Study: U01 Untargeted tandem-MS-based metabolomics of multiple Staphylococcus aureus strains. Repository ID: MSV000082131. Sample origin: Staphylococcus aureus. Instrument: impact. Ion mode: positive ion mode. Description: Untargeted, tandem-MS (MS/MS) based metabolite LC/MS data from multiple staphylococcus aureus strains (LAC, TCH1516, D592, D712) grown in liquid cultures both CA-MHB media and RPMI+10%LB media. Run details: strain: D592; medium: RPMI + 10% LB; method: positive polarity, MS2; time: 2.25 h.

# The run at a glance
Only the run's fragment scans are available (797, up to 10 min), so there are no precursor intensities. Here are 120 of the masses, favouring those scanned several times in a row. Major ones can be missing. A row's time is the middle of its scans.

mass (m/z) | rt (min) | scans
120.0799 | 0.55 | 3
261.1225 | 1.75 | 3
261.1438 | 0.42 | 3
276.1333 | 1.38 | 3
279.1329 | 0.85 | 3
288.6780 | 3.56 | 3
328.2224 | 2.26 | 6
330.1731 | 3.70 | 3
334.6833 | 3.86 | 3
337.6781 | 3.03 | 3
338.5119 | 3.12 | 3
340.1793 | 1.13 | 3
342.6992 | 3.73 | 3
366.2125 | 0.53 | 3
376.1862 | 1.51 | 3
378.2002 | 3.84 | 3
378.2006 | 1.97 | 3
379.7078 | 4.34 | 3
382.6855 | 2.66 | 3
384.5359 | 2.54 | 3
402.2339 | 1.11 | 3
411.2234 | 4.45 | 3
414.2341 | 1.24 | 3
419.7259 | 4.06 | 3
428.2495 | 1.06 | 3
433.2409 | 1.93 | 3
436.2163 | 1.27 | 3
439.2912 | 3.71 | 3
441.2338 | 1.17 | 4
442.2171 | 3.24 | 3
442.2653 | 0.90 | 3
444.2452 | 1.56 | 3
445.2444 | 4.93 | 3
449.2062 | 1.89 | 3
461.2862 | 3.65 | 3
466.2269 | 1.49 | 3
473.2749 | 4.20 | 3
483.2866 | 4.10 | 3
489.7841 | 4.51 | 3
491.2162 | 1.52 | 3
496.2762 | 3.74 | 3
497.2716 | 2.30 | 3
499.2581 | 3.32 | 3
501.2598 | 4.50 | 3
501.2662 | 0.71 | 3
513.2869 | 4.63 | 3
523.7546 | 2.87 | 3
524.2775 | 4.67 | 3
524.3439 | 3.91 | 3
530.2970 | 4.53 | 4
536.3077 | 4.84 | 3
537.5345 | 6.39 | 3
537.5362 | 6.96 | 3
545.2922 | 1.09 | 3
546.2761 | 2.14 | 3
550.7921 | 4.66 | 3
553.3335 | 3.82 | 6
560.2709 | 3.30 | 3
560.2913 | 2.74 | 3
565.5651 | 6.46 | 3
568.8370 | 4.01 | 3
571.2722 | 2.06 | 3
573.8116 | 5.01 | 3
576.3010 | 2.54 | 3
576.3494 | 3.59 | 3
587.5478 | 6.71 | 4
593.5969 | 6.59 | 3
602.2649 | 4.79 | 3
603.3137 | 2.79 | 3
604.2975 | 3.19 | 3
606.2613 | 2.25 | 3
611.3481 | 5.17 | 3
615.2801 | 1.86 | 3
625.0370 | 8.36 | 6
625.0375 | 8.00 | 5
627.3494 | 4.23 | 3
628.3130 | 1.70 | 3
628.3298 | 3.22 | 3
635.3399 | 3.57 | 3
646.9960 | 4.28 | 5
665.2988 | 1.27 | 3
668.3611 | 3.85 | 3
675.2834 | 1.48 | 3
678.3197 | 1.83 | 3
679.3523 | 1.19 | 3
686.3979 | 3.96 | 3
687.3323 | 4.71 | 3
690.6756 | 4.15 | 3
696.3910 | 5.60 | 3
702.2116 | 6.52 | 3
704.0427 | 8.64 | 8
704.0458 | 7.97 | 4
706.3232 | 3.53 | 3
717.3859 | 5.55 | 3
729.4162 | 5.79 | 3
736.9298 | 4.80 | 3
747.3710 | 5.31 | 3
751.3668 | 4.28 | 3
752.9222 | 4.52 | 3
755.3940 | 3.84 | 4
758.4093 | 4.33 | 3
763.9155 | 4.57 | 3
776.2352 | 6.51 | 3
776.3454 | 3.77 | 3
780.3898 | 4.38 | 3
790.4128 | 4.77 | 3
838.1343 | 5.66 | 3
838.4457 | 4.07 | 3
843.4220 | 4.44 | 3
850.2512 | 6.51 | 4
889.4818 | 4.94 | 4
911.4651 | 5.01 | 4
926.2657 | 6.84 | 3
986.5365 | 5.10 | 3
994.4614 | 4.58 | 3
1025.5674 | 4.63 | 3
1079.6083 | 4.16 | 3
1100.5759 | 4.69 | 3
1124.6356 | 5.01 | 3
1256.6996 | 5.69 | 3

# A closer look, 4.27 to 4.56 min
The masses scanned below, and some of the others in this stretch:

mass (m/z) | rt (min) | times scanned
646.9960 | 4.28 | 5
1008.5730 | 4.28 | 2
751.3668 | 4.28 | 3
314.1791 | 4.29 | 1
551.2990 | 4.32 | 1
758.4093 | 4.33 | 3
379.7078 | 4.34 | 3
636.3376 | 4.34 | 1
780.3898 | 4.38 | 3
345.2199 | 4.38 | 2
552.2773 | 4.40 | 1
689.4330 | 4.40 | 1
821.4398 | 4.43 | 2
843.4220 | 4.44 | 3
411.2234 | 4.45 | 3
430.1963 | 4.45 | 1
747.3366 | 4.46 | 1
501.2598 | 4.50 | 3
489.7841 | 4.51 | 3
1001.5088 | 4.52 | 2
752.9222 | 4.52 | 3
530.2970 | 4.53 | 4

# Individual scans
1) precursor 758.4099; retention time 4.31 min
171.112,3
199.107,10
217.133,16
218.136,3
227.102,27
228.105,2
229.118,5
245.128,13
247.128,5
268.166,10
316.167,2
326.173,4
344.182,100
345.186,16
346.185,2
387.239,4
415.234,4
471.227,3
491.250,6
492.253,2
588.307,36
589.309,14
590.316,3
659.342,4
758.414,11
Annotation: Ion C37H56N7O10+, likely [M+H]+ of C37H55N7O10; structure open. (p = 0.88). Class: Carboxylic acids and derivatives.
Ranked candidates for C37H55N7O10 [M+H]+: CC(NC(=O)C(N)C(C)C)C(=O)N1CCCC1C(=O)NC(Cc1ccccc1)C(=O)N1CCCC1C(=O)NC(CCC(=O)O)C(=O)NC(C(=O)O)C(C)C (in silico) 22%; other 78%
Fragment ions: 245.128 C14H17N2O2+; 217.133 C13H17N2O+; 199.107 C9H15N2O3+

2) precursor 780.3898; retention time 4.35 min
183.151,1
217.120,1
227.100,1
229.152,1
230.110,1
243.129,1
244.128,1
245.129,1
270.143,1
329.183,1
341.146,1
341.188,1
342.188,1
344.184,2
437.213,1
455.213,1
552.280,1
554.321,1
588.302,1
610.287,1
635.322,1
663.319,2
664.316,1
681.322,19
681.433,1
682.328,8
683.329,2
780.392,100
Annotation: Comes out with scan 1, and together they fit one molecule, C37H55N7O10, as [M+H]+ there and [M+Na]+ here. That would make the ion C37H55N7NaO10+.

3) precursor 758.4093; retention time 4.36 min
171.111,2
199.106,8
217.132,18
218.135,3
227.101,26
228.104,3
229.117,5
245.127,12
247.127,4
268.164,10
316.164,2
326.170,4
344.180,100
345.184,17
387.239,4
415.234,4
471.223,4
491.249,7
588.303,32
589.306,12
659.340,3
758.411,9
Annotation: Ion C37H56N7O10+, likely [M+H]+ of C37H55N7O10; structure open. (p = 0.88). Class: Carboxylic acids and derivatives.
Ranked candidates for C37H55N7O10 [M+H]+: CC(NC(=O)C(N)C(C)C)C(=O)N1CCCC1C(=O)NC(Cc1ccccc1)C(=O)N1CCCC1C(=O)NC(CCC(=O)O)C(=O)NC(C(=O)O)C(C)C (in silico) 22%; other 78%
Fragment ions: 758.411 precursor; 268.164 C13H22N3O3+; 245.127 C14H17N2O2+; 217.132 C13H17N2O+; 199.106 C9H15N2O3+

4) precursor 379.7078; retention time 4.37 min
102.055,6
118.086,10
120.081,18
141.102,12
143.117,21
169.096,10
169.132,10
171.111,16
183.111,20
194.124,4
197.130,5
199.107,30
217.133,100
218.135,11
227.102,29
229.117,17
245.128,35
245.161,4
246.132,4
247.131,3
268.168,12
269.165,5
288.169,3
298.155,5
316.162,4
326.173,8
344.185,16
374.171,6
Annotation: Small ions: 120.081 C8H10N+, 118.086 C5H12NO2+, 102.055 C4H8NO2+. Possible markers: 120.081 (phenylalanine immonium).

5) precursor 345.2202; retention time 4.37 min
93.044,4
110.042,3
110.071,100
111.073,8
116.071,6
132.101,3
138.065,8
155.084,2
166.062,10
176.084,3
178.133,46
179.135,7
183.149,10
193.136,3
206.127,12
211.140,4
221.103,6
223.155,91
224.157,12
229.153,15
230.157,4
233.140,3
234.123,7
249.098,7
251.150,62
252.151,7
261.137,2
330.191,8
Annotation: Probably not a sample metabolite as such: magnesium adduct ion, MgC13H34N2O5Na+. (p = 0.51)

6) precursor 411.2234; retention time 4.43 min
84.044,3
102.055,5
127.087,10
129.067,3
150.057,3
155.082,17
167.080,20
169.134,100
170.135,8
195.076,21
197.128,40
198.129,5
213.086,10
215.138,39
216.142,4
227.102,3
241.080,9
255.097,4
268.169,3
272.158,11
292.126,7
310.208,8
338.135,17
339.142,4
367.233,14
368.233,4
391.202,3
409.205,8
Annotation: Neutral losses: CO2 to 367.233. Small ions: 169.134 C9H17N2O+, 102.055 C4H8NO2+.

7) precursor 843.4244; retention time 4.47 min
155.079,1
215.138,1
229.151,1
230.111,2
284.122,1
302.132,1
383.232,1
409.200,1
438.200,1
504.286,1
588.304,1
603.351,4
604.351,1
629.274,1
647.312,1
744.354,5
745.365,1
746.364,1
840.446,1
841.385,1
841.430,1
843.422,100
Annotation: Ion C38H60N8NaO12+, likely [M+Na]+ of C38H60N8O12; structure open. Another ion of the same compound would help confirm this. (p = 0.80)

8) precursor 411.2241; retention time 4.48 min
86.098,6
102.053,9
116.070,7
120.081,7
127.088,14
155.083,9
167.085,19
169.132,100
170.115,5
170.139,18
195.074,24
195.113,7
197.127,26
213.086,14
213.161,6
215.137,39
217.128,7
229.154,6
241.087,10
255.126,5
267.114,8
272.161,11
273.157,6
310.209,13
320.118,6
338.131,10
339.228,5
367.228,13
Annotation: Small ions: 116.070 C5H10NO2+, 102.053 C4H8NO2+.

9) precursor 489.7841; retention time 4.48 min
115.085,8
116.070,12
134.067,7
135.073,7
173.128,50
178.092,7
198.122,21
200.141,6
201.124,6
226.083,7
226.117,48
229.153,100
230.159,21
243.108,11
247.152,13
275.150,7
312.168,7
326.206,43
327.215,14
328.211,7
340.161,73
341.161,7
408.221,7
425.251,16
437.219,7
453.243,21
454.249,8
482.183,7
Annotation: Small ions: 116.070 C5H10NO2+, 115.085 C5H11N2O+.

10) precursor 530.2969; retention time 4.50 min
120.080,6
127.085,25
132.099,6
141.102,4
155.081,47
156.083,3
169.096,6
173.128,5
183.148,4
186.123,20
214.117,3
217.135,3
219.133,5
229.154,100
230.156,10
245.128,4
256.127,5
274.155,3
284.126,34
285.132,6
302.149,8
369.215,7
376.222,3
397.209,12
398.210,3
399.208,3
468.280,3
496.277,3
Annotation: [M+H]+ of C27H39N5O6; a weak lead is CCC(C)C(NC(=O)C1CCCN1C(=O)C(Cc1ccccc1)NC(=O)C1CCCN1C(=O)CN)C(=O)O or something close to it. (p = 0.52). Class: Polypeptides.
Ranked candidates for C27H39N5O6 [M+H]+: CCC(C)C(NC(=O)C1CCCN1C(=O)C(Cc1ccccc1)NC(=O)C1CCCN1C(=O)CN)C(=O)O 29%; CC(C)CC(NC(=O)C1CCCN1C(=O)C(Cc1ccccc1)NC(=O)C1CCCN1C(=O)CN)C(=O)O 17%; other 54%
Fragment ions: 369.215 C22H29N2O3+ loss of C5H11N3O3; 302.149 C16H20N3O3+; 284.126 C17H18NO3+; 256.127 C11H18N3O4+; 245.128 C14H17N2O2+; 229.154 C11H21N2O3+; 219.133 C9H19N2O4+; 186.123 C8H16N3O2+; 173.128 C8H17N2O2+; 169.096 C8H13N2O2+; 155.081 C7H11N2O2+; 141.102 C7H13N2O+; 120.080 C8H10N+

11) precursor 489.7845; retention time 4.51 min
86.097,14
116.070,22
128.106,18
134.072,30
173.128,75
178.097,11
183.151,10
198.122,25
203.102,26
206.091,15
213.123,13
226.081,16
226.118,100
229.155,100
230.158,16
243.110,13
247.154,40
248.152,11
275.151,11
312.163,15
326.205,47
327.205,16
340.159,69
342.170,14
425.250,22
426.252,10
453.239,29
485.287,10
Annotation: Small ions: 116.070 C5H10NO2+, 86.097 C5H12N+.

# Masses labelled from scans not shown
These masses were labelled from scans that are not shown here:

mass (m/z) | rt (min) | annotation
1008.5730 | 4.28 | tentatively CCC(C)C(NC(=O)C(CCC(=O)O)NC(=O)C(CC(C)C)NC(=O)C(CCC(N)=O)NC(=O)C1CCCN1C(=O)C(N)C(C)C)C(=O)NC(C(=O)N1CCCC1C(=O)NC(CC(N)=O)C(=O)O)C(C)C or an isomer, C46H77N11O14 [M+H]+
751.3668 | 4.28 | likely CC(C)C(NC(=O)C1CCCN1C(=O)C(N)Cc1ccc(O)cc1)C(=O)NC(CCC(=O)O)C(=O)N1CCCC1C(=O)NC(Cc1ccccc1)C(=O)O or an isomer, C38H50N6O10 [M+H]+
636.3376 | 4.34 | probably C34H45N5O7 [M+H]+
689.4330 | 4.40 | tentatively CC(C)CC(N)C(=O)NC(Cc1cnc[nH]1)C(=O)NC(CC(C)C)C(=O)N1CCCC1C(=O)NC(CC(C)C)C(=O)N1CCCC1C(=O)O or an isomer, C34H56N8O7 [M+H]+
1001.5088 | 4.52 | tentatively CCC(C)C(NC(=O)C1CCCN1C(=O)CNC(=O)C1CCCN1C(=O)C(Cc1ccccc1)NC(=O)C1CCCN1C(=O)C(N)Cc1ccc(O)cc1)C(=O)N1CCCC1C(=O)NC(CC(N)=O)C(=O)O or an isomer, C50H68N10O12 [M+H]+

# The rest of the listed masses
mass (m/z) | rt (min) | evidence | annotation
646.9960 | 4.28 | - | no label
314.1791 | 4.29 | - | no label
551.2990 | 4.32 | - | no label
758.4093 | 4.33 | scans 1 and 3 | probably C37H55N7O10 [M+H]+
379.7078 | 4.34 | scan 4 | no label
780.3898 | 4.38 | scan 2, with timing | probably [M+Na]+ of the molecule that gives 758.4093 (C37H55N7O10)
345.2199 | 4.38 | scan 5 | probably a magnesium adduct ion
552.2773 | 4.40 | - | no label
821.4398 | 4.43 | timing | probably [M+H]+ of the molecule that gives 843.4220 (C38H60N8O12)
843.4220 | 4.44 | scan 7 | probably C38H60N8O12 [M+Na]+
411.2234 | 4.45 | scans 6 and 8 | no label
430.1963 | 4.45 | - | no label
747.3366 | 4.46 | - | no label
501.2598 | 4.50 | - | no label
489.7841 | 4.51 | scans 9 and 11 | no label
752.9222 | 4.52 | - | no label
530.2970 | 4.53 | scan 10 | tentatively CCC(C)C(NC(=O)C1CCCN1C(=O)C(Cc1ccccc1)NC(=O)C1CCCN1C(=O)CN)C(=O)O or an isomer, C27H39N5O6 [M+H]+

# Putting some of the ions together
- At 4.33 min, 2 masses probably come from one molecule, C37H55N7O10: 758.4093 [M+H]+ and 780.3898 [M+Na]+.
- At 4.44 min, 2 masses probably come from one molecule, C38H60N8O12: 843.4220 [M+Na]+ and 821.4398 [M+H]+.